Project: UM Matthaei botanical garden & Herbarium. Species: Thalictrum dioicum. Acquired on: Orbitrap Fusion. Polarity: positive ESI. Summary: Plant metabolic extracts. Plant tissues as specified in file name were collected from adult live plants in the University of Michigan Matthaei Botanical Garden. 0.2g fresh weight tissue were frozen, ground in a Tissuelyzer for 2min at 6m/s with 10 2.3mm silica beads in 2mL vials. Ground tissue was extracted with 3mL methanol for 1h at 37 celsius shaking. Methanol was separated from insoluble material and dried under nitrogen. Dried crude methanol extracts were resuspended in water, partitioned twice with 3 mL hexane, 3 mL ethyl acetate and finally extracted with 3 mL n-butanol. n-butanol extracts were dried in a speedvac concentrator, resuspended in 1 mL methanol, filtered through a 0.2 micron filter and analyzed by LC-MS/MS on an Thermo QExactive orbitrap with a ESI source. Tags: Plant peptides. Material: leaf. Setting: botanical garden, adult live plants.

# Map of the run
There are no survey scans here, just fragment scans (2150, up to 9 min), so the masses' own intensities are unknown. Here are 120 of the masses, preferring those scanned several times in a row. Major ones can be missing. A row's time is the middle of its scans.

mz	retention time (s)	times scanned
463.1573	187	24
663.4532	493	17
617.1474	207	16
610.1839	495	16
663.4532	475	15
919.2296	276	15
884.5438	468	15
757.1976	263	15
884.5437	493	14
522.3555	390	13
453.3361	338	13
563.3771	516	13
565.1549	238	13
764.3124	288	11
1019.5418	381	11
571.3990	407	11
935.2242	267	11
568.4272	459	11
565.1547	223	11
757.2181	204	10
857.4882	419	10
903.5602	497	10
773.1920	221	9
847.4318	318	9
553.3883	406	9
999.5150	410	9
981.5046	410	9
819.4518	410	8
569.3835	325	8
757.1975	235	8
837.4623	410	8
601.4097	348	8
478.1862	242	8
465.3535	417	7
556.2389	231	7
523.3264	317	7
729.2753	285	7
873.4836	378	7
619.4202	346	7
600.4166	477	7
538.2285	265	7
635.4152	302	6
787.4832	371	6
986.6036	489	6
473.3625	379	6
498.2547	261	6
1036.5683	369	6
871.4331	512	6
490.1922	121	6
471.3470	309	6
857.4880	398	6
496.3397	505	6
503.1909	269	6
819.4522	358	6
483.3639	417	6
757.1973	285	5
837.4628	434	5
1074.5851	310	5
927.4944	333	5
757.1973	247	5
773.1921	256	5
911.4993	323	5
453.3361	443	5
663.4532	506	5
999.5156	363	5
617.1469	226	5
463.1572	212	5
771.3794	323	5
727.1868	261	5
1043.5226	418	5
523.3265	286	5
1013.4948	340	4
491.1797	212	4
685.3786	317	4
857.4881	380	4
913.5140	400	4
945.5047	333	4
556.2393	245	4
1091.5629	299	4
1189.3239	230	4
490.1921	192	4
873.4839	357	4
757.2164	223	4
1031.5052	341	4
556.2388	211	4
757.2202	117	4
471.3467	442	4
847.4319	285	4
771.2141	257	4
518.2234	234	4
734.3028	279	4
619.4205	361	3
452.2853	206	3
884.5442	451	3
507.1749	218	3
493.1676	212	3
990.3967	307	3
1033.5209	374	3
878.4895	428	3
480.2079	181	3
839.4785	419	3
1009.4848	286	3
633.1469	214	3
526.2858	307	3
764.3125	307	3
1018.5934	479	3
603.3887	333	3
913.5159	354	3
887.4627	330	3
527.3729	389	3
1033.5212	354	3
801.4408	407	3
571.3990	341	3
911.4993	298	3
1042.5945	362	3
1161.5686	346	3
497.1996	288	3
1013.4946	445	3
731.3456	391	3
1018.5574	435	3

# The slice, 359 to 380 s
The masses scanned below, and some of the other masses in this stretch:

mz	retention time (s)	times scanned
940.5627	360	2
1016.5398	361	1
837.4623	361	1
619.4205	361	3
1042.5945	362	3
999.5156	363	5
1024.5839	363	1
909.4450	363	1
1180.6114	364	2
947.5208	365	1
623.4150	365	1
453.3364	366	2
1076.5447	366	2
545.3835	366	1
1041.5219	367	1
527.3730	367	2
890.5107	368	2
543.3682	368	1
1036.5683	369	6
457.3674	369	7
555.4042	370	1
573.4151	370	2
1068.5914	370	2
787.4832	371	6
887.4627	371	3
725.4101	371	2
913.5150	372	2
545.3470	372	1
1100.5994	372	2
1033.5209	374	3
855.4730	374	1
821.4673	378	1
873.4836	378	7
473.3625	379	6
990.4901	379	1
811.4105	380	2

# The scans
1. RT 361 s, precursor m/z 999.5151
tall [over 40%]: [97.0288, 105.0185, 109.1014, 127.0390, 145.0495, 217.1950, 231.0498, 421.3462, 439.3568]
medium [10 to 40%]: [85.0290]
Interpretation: Ion C50H79O20+, likely [M+H]+ of C50H78O20; structure open. Confidence 0.94.
Peak assignments:
- m/z 85.0290 C4H5O2+
- m/z 97.0288 C5H5O2+
- m/z 105.0185 C3H5O4+
- m/z 109.1014 C8H13+
- m/z 217.1950 C16H25+
- m/z 231.0498 C9H11O7+
- m/z 421.3462 C30H45O+
- m/z 439.3568 C30H47O2+

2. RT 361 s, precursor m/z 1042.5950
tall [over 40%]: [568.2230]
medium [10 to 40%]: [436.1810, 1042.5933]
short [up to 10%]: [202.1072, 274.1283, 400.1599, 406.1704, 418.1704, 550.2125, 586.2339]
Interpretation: Ion C53H88NO19+, likely [M+H]+ of C53H87NO19; structure open. Much of the strong signal is not assigned to this ion.

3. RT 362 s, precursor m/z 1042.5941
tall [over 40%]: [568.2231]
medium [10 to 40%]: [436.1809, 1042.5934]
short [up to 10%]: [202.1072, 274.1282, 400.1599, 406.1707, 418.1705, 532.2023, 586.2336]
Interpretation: Ion C53H88NO19+, likely [M+H]+ of C53H87NO19; structure open. Much of the strong signal is not assigned to this ion.

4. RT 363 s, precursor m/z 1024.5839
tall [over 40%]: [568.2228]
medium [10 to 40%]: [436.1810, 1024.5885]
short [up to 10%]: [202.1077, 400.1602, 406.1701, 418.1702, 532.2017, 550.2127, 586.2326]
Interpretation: Comes out with scan 2, and the two masses fit one molecule, C53H87NO19, as [M+H]+ there and [M+H-H2O]+ here. [M+H-H2O]+ of C53H87NO19; a weak lead is Tylvalosin, CCC1OC(=O)CC(OC(C)=O)C(C)C(OC2OC(C)C(OC3CC(C)(O)C(OC(=O)CC(C)C)C(C)O3)C(N(C)C)C2O)C(CC=O)CC(C)C(=O)C=CC(C)=CC1COC1OC(C)C(O)C(OC)C1OC or something close to it. Confidence 0.63.
Peak assignments:
- m/z 202.1077 C9H16NO4+
- m/z 400.1602 C18H26NO9+
- m/z 406.1701 C17H28NO10+
- m/z 418.1702 C18H28NO10+
- m/z 436.1810 C18H30NO11+
- m/z 568.2228 C23H38NO15+
- m/z 586.2326 C23H40NO16+
- m/z 1024.5885 precursor
Ranked candidates for C53H87NO19 [M+H-H2O]+:
- Tylvalosin, CCC1OC(=O)CC(OC(C)=O)C(C)C(OC2OC(C)C(OC3CC(C)(O)C(OC(=O)CC(C)C)C(C)O3)C(N(C)C)C2O)C(CC=O)CC(C)C(=O)C=CC(C)=CC1COC1OC(C)C(O)C(OC)C1OC: 0.21
- other: 0.79

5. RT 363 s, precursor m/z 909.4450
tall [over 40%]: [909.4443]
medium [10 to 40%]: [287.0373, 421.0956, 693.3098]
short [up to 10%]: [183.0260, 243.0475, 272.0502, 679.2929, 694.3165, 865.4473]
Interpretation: Tentative composition C44H70NaO18+. Confidence 0.58.
Peak assignments:
- m/z 183.0260 C6H8NaO5+
- m/z 243.0475 C8H12NaO7+
- m/z 287.0373 C9H12NaO9+
- m/z 421.0956 C14H22NaO13+
- m/z 679.2929 C32H48NaO14+
- m/z 694.3165 C33H51NaO14+•
- m/z 909.4443 precursor

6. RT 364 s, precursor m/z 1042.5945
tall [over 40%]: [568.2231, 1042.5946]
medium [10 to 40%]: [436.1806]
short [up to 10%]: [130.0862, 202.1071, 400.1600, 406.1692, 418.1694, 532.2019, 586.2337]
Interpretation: Appears at about the same time as scan 4, and together they fit one molecule, C53H87NO19, as [M+H-H2O]+ there and [M+H]+ here. So this ion is probably C53H88NO19+.

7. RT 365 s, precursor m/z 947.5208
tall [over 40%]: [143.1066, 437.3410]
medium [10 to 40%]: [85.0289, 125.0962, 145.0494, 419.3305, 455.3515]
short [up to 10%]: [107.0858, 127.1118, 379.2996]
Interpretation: [M+H]+ of C47H78O19; a weak lead is Astragaloside VI, CC(C)(O)C1CCC(C)(C2C(O)CC3(C)C4CC(OC5OC(CO)C(O)C(O)C5O)C5C(C)(C)C(OC6OCC(O)C(O)C6OC6OC(CO)C(O)C(O)C6O)CCC56CC46CCC23C)O1 or something close to it. Confidence 0.51.
Peak assignments:
- m/z 85.0289 C4H5O2+
- m/z 107.0858 C8H11+
- m/z 125.0962 C8H13O+
- m/z 127.1118 C8H15O+
- m/z 143.1066 C8H15O2+
- m/z 379.2996 C27H39O+
- m/z 419.3305 C30H43O+
- m/z 437.3410 C30H45O2+
- m/z 455.3515 C30H47O3+

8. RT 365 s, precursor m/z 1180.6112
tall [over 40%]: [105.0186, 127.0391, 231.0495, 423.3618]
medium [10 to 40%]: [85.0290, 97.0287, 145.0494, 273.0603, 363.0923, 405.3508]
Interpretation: Ion C56H94NO25+, likely [M+NH4]+ of C56H90O25; structure open. Confidence 0.98.
Peak assignments:
- m/z 85.0290 C4H5O2+
- m/z 97.0287 C5H5O2+
- m/z 105.0186 C3H5O4+
- m/z 231.0495 C9H11O7+
- m/z 273.0603 C11H13O8+
- m/z 363.0923 C14H19O11+
- m/z 405.3508 C30H45+
- m/z 423.3618 C30H47O+

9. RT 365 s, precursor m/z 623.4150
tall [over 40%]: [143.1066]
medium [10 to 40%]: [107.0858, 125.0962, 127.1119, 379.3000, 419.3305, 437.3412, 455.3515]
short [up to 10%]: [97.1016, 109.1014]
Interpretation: [M+H]+ of C35H58O9; a weak lead is CC(C)(O)C1CCC(C)(C2C(O)CC3(C)C4CC(O)C5C(C)(C)C(OC6OCC(O)C(O)C6O)CCC56CC46CCC23C)O1 or something close to it. Confidence 0.51.
Peak assignments:
- m/z 97.1016 C7H13+
- m/z 107.0858 C8H11+
- m/z 109.1014 C8H13+
- m/z 125.0962 C8H13O+
- m/z 127.1119 C8H15O+
- m/z 143.1066 C8H15O2+
- m/z 455.3515 C30H47O3+ loss of C5H12O6

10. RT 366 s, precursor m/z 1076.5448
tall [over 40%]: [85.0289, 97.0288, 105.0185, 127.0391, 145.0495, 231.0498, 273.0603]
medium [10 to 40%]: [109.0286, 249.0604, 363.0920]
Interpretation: Small ions: 109.0286 C6H5O2+, 105.0185 C3H5O4+, 97.0288 C5H5O2+, 85.0289 C4H5O2+. No formula scored well. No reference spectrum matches.

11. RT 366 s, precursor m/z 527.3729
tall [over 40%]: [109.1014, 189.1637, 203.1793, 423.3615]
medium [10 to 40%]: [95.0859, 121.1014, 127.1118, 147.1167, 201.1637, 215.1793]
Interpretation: Ion formula C33H51O5+; adduct and structure open. Confidence 0.98.
Peak assignments:
- m/z 95.0859 C7H11+
- m/z 109.1014 C8H13+
- m/z 127.1118 C8H15O+
- m/z 189.1637 C14H21+
- m/z 203.1793 C15H23+
- m/z 215.1793 C16H23+
- m/z 423.3615 C30H47O+ loss of C3H4O4

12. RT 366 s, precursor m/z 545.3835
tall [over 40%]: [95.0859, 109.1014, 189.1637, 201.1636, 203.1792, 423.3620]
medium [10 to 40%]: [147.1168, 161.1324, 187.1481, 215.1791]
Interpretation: Ion formula C33H53O6+; adduct and structure open. Confidence 0.99.
Peak assignments:
- m/z 95.0859 C7H11+
- m/z 109.1014 C8H13+
- m/z 189.1637 C14H21+
- m/z 203.1792 C15H23+
- m/z 215.1791 C16H23+
- m/z 423.3620 C30H47O+ loss of C3H6O5

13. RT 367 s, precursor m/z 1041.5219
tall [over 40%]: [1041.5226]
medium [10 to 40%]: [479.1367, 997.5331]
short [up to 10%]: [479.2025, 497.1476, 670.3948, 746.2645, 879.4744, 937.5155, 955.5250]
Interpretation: Ion C50H82NaO21+, likely [M+Na]+ of C50H82O21; structure open. Confidence 0.74.
Peak assignments:
- m/z 479.1367 C17H28NaO14+
- m/z 497.1476 C17H30NaO15+
- m/z 955.5250 C47H80NaO18+ loss of C3H2O3
- m/z 997.5331 C49H82NaO19+ loss of CO2
- m/z 1041.5226 precursor
Ranked candidates for C50H82O21 [M+Na]+:
- CC1CCC2(OC1)OC1CC3C4CCC5CC(OC6OC(COC7OC(C)C(O)C(O)C7O)C(OC7OCC(O)C(O)C7O)C(O)C6OC6OC(CO)C(O)C(O)C6O)CCC5(C)C4CCC3(C)C1C2C: 0.07
- CC1CCC2(OC1)OC1CC3C4CCC5CC(OC6OC(C)C(O)C(O)C6OC6OCC(OC7OC(CO)C(O)C(O)C7OC7OC(CO)C(O)C(O)C7O)C(O)C6O)CCC5(C)C4CCC3(C)C1C2C (in silico): 0.05
- other: 0.88

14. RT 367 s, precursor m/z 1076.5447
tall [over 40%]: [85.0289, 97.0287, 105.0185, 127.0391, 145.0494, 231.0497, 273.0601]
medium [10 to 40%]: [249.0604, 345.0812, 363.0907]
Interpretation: Small ions: 105.0185 C3H5O4+, 97.0287 C5H5O2+, 85.0289 C4H5O2+. No formula scored well. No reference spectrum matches.

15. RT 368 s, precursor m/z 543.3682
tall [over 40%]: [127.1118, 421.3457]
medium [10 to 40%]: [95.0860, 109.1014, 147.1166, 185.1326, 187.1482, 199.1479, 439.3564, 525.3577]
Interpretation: Ion formula C33H51O6+; adduct and structure open. Confidence 0.99.
Peak assignments:
- m/z 95.0860 C7H11+
- m/z 109.1014 C8H13+
- m/z 127.1118 C8H15O+
- m/z 185.1326 C14H17+
- m/z 199.1479 C15H19+
- m/z 421.3457 C30H45O+ loss of C3H6O5
- m/z 439.3564 C30H47O2+ loss of C3H4O4
- m/z 525.3577 C33H49O5+ loss of H2O

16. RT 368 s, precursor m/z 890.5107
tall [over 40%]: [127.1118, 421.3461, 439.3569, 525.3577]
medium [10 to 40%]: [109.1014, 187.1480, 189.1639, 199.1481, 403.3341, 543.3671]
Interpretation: Ion C44H76NO17+, likely [M+NH4]+ of C44H72O17; structure open. Confidence 0.98. Likely class: Steroids and steroid derivatives.
Peak assignments:
- m/z 109.1014 C8H13+
- m/z 127.1118 C8H15O+
- m/z 189.1639 C14H21+
- m/z 199.1481 C15H19+
- m/z 421.3461 C30H45O+
- m/z 439.3569 C30H47O2+
- m/z 543.3671 C33H51O6+

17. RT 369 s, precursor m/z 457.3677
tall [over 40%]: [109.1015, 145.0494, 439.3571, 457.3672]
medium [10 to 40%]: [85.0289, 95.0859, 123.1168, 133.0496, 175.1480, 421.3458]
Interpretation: Neutral losses: H2O to 439.3571, 2 H2O to 421.3458. Small ions: 133.0496 C5H9O4+, 123.1168 C9H15+, 109.1015 C8H13+, 95.0859 C7H11+, 85.0289 C4H5O2+. No formula scored well. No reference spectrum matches.

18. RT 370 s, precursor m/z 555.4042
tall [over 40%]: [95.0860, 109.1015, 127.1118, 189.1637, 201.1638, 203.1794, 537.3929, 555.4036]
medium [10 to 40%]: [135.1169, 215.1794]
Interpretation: Ion formula C35H55O5+; adduct and structure open. Confidence 0.98.
Peak assignments:
- m/z 95.0860 C7H11+
- m/z 109.1015 C8H13+
- m/z 127.1118 C8H15O+
- m/z 189.1637 C14H21+
- m/z 203.1794 C15H23+
- m/z 215.1794 C16H23+
- m/z 537.3929 C35H53O4+ loss of H2O
- m/z 555.4036 precursor

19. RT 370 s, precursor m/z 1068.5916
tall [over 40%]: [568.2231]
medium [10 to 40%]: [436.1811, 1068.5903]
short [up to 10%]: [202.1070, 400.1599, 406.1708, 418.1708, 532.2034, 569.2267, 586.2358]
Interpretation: Tentative composition C51H90NO22+. Another ion of the same compound would help confirm this. Much of the strong signal is not assigned to this ion.

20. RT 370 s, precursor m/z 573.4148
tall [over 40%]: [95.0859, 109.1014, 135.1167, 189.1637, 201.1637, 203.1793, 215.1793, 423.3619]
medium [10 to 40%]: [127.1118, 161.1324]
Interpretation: Ion formula C35H57O6+; adduct and structure open. Confidence 0.99.
Peak assignments:
- m/z 95.0859 C7H11+
- m/z 109.1014 C8H13+
- m/z 127.1118 C8H15O+
- m/z 189.1637 C14H21+
- m/z 203.1793 C15H23+
- m/z 215.1793 C16H23+
- m/z 423.3619 C30H47O+ loss of C5H10O5

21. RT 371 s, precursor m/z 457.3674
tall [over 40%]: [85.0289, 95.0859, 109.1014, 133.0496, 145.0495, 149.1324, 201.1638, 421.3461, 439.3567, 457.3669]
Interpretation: Neutral losses: H2O to 439.3567, 2 H2O to 421.3461. Small ions: 149.1324 C11H17+, 133.0496 C5H9O4+, 109.1014 C8H13+, 95.0859 C7H11+, 85.0289 C4H5O2+. No formula scored well. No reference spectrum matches.

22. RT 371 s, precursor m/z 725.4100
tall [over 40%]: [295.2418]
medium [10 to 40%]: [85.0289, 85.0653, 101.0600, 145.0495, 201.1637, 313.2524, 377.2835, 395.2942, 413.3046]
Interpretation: Ion formula C38H61O13+; adduct and structure open. Confidence 0.95. Likely class: Steroids and steroid derivatives.
Peak assignments:
- m/z 85.0289 C4H5O2+
- m/z 85.0653 C5H9O+
- m/z 101.0600 C5H9O2+
- m/z 295.2418 C22H31+
- m/z 313.2524 C22H33O+
- m/z 377.2835 C27H37O+
- m/z 395.2942 C27H39O2+
- m/z 413.3046 C27H41O3+

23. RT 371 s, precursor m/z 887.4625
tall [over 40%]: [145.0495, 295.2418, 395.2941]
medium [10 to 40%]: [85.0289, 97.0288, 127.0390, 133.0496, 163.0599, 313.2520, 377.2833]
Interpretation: Ion formula C44H71O18+; adduct and structure open. Confidence 1.00.
Peak assignments:
- m/z 85.0289 C4H5O2+
- m/z 97.0288 C5H5O2+
- m/z 133.0496 C5H9O4+
- m/z 163.0599 C6H11O5+
- m/z 295.2418 C22H31+
- m/z 313.2520 C22H33O+
- m/z 377.2833 C27H37O+
- m/z 395.2941 C27H39O2+

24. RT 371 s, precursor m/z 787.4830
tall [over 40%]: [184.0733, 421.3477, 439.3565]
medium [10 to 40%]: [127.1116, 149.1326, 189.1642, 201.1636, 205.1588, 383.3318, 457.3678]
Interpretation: Small ions: 149.1326 C11H17+, 127.1116 C8H15O+. No formula scored well. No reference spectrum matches.

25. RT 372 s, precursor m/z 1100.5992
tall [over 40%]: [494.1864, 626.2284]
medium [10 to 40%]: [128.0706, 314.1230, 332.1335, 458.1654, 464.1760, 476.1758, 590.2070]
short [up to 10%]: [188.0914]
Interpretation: Tentative composition C55H90NO21+. Confidence 0.79.
Peak assignments:
- m/z 128.0706 C6H10NO2+
- m/z 188.0914 C8H14NO4+
- m/z 314.1230 C14H20NO7+
- m/z 332.1335 C14H22NO8+
- m/z 458.1654 C20H28NO11+
- m/z 464.1760 C19H30NO12+
- m/z 476.1758 C20H30NO12+
- m/z 494.1864 C20H32NO13+
- m/z 626.2284 C25H40NO17+

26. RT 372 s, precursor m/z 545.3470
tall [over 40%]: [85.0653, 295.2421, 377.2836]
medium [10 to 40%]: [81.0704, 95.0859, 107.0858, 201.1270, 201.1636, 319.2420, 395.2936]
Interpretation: Ion formula C32H49O7+; adduct and structure open. Confidence 0.98.
Peak assignments:
- m/z 81.0704 C6H9+
- m/z 85.0653 C5H9O+
- m/z 95.0859 C7H11+
- m/z 107.0858 C8H11+
- m/z 201.1270 C14H17O+
- m/z 295.2421 C22H31+
- m/z 319.2420 C24H31+
- m/z 377.2836 C27H37O+ loss of C5H12O6
- m/z 395.2936 C27H39O2+ loss of C5H10O5

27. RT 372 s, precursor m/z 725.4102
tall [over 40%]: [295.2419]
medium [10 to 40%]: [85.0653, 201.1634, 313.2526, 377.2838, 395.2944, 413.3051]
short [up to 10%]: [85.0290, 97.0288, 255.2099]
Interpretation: Ion formula C38H61O13+; adduct and structure open. Confidence 0.95. Likely class: Steroids and steroid derivatives.
Peak assignments:
- m/z 85.0290 C4H5O2+
- m/z 85.0653 C5H9O+
- m/z 97.0288 C5H5O2+
- m/z 255.2099 C19H27+
- m/z 295.2419 C22H31+
- m/z 313.2526 C22H33O+
- m/z 377.2838 C27H37O+
- m/z 395.2944 C27H39O2+
- m/z 413.3051 C27H41O3+

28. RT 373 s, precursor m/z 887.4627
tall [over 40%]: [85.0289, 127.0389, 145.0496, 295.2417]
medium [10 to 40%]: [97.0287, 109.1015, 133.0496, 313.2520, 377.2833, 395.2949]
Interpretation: Ion formula C44H71O18+; adduct and structure open. Confidence 1.00. Likely class: Steroids and steroid derivatives.
Peak assignments:
- m/z 85.0289 C4H5O2+
- m/z 97.0287 C5H5O2+
- m/z 109.1015 C8H13+
- m/z 133.0496 C5H9O4+
- m/z 295.2417 C22H31+
- m/z 313.2520 C22H33O+
- m/z 377.2833 C27H37O+
- m/z 395.2949 C27H39O2+

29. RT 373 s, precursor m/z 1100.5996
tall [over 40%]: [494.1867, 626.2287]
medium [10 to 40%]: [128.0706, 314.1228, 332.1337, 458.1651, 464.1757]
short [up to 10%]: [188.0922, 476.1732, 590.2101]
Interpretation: Tentative composition C55H90NO21+. Confidence 0.79.
Peak assignments:
- m/z 128.0706 C6H10NO2+
- m/z 188.0922 C8H14NO4+
- m/z 314.1228 C14H20NO7+
- m/z 332.1337 C14H22NO8+
- m/z 458.1651 C20H28NO11+
- m/z 464.1757 C19H30NO12+
- m/z 494.1867 C20H32NO13+
- m/z 626.2287 C25H40NO17+

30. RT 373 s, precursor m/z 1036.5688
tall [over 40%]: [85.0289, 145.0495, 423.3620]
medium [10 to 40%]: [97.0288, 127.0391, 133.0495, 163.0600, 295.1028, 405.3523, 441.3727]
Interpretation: Appears at about the same time as scan 13, and together they fit one molecule, C50H82O21, as [M+Na]+ there and [M+NH4]+ here. That would make the ion C50H86NO21+.
Peak assignments:
- m/z 85.0289 C4H5O2+
- m/z 97.0288 C5H5O2+
- m/z 133.0495 C5H9O4+
- m/z 163.0600 C6H11O5+
- m/z 295.1028 C11H19O9+
- m/z 405.3523 C30H45+
- m/z 423.3620 C30H47O+
- m/z 441.3727 C30H49O2+

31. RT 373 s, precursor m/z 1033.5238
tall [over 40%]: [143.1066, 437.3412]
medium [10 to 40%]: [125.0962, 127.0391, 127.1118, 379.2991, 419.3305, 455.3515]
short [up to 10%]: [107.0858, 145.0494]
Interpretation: Ion formula C50H81O22+; adduct and structure open. Confidence 1.00.
Peak assignments:
- m/z 107.0858 C8H11+
- m/z 125.0962 C8H13O+
- m/z 127.1118 C8H15O+
- m/z 143.1066 C8H15O2+
- m/z 379.2991 C27H39O+
- m/z 419.3305 C30H43O+
- m/z 437.3412 C30H45O2+
- m/z 455.3515 C30H47O3+

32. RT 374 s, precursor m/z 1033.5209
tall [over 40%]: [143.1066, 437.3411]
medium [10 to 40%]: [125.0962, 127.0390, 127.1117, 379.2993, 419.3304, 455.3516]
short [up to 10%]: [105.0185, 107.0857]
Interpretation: Ion formula C50H81O22+; adduct and structure open. Confidence 1.00. Likely class: Steroids and steroid derivatives.
Peak assignments:
- m/z 105.0185 C3H5O4+
- m/z 107.0857 C8H11+
- m/z 125.0962 C8H13O+
- m/z 127.1117 C8H15O+
- m/z 143.1066 C8H15O2+
- m/z 379.2993 C27H39O+
- m/z 419.3304 C30H43O+
- m/z 437.3411 C30H45O2+
- m/z 455.3516 C30H47O3+

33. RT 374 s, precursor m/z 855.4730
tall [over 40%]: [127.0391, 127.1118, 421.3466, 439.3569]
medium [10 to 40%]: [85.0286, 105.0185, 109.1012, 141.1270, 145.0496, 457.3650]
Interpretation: Ion C44H71O16+, likely [M+H]+ of C44H70O16; structure open. Confidence 0.88.
Peak assignments:
- m/z 85.0286 C4H5O2+
- m/z 105.0185 C3H5O4+
- m/z 109.1012 C8H13+
- m/z 127.1118 C8H15O+
- m/z 141.1270 C9H17O+
- m/z 421.3466 C30H45O+
- m/z 439.3569 C30H47O2+

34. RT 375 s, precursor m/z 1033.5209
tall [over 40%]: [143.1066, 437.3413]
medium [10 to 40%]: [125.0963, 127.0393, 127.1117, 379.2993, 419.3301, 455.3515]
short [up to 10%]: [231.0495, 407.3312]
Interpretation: Ion formula C50H81O22+; adduct and structure open. Confidence 1.00. Likely class: Steroids and steroid derivatives.
Peak assignments:
- m/z 125.0963 C8H13O+
- m/z 127.1117 C8H15O+
- m/z 143.1066 C8H15O2+
- m/z 231.0495 C9H11O7+
- m/z 379.2993 C27H39O+
- m/z 407.3312 C29H43O+
- m/z 419.3301 C30H43O+
- m/z 437.3413 C30H45O2+
- m/z 455.3515 C30H47O3+

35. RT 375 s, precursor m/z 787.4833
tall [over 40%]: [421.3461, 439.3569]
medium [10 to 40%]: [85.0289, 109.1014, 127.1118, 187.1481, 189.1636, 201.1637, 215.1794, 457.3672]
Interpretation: Ion C41H71O14+, likely [M+H]+ of C41H70O14; structure open. Confidence 0.97.
Peak assignments:
- m/z 85.0289 C4H5O2+
- m/z 109.1014 C8H13+
- m/z 127.1118 C8H15O+
- m/z 189.1636 C14H21+
- m/z 215.1794 C16H23+
- m/z 421.3461 C30H45O+
- m/z 439.3569 C30H47O2+
- m/z 457.3672 C30H49O3+

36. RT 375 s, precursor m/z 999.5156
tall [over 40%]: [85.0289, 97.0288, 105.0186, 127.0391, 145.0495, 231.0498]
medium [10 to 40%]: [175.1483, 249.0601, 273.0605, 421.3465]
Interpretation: Ion formula C50H79O20+; adduct and structure open. Confidence 0.98.
Peak assignments:
- m/z 85.0289 C4H5O2+
- m/z 97.0288 C5H5O2+
- m/z 105.0186 C3H5O4+
- m/z 231.0498 C9H11O7+
- m/z 249.0601 C9H13O8+
- m/z 273.0605 C11H13O8+
- m/z 421.3465 C30H45O+

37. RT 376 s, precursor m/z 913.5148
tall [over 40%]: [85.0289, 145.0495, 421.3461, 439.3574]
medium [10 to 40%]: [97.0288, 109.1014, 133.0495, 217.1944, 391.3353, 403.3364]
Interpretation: Ion formula C47H77O17+; adduct and structure open. Confidence 0.99.
Peak assignments:
- m/z 85.0289 C4H5O2+
- m/z 97.0288 C5H5O2+
- m/z 109.1014 C8H13+
- m/z 133.0495 C5H9O4+
- m/z 217.1944 C16H25+
- m/z 391.3353 C29H43+
- m/z 403.3364 C30H43+
- m/z 421.3461 C30H45O+
- m/z 439.3574 C30H47O2+

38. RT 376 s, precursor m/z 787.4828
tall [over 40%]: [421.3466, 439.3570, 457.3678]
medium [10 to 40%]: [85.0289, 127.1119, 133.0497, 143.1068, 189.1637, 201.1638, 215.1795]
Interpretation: Ion C41H71O14+, likely [M+H]+ of C41H70O14; structure open. Confidence 0.97.
Peak assignments:
- m/z 85.0289 C4H5O2+
- m/z 127.1119 C8H15O+
- m/z 133.0497 C5H9O4+
- m/z 143.1068 C8H15O2+
- m/z 189.1637 C14H21+
- m/z 215.1795 C16H23+
- m/z 421.3466 C30H45O+
- m/z 439.3570 C30H47O2+
- m/z 457.3678 C30H49O3+

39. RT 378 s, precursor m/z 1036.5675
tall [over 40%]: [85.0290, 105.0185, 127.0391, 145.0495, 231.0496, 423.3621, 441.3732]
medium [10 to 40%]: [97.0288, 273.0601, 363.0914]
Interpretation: Appears at about the same time as scan 13, and together they fit one molecule, C50H82O21, as [M+Na]+ there and [M+NH4]+ here. The ion is then C50H86NO21+.
Peak assignments:
- m/z 85.0290 C4H5O2+
- m/z 97.0288 C5H5O2+
- m/z 105.0185 C3H5O4+
- m/z 231.0496 C9H11O7+
- m/z 273.0601 C11H13O8+
- m/z 363.0914 C14H19O11+
- m/z 423.3621 C30H47O+
- m/z 441.3732 C30H49O2+

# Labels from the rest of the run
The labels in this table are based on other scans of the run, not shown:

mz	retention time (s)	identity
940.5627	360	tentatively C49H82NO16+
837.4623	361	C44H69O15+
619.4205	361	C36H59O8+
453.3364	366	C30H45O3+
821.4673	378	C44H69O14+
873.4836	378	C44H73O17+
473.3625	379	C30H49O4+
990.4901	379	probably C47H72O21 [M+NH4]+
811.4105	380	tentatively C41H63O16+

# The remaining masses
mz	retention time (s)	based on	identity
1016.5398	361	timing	probably [M+NH4]+ of the molecule that gives 999.5156 (C50H78O20)
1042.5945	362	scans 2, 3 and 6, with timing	probably [M+H]+ of the molecule that gives 1024.5839 (tentatively Tylvalosin or an isomer)
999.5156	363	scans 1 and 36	probably C50H78O20 [M+H]+
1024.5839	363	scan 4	tentatively Tylvalosin or an isomer, C53H87NO19 [M+H-H2O]+
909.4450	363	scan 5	tentatively C44H70NaO18+
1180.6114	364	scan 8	probably C56H90O25 [M+NH4]+
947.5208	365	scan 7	tentatively Astragaloside VI or an isomer, C47H78O19 [M+H]+
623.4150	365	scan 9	tentatively CC(C)(O)C1CCC(C)(C2C(O)CC3(C)C4CC(O)C5C(C)(C)C(OC6OCC(O)C(O)C6O)CCC56CC46CCC23C)O1 or an isomer, C35H58O9 [M+H]+
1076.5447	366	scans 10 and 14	unassigned
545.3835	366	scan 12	C33H53O6+
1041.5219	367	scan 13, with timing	probably [M+Na]+ of the molecule that gives 1036.5683 (C50H82O21)
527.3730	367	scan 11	C33H51O5+
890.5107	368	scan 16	probably C44H72O17 [M+NH4]+
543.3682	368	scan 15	C33H51O6+
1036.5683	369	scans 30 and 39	probably C50H82O21 [M+NH4]+
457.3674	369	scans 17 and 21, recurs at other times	unassigned (perhaps background, or a peak's tail)
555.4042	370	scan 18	C35H55O5+
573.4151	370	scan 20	C35H57O6+
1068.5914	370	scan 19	tentatively C51H90NO22+ (the spectrum may be mixed)
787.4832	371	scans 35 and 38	probably C41H70O14 [M+H]+
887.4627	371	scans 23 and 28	C44H71O18+
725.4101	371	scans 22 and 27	C38H61O13+
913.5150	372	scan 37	C47H77O17+
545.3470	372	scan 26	C32H49O7+
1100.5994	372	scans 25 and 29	tentatively C55H90NO21+
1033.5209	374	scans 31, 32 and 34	C50H81O22+
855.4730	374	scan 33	probably C44H70O16 [M+H]+

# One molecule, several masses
- At 363 s, 2 masses probably come from one molecule, C50H78O20: 999.5156 [M+H]+ and 1016.5398 [M+NH4]+.
- At 363 s, 2 masses probably come from one molecule, tentatively Tylvalosin or an isomer (C53H87NO19): 1024.5839 [M+H-H2O]+ and 1042.5945 [M+H]+.
- At 369 s, 2 masses probably come from one molecule, C50H82O21: 1036.5683 [M+NH4]+ and 1041.5219 [M+Na]+.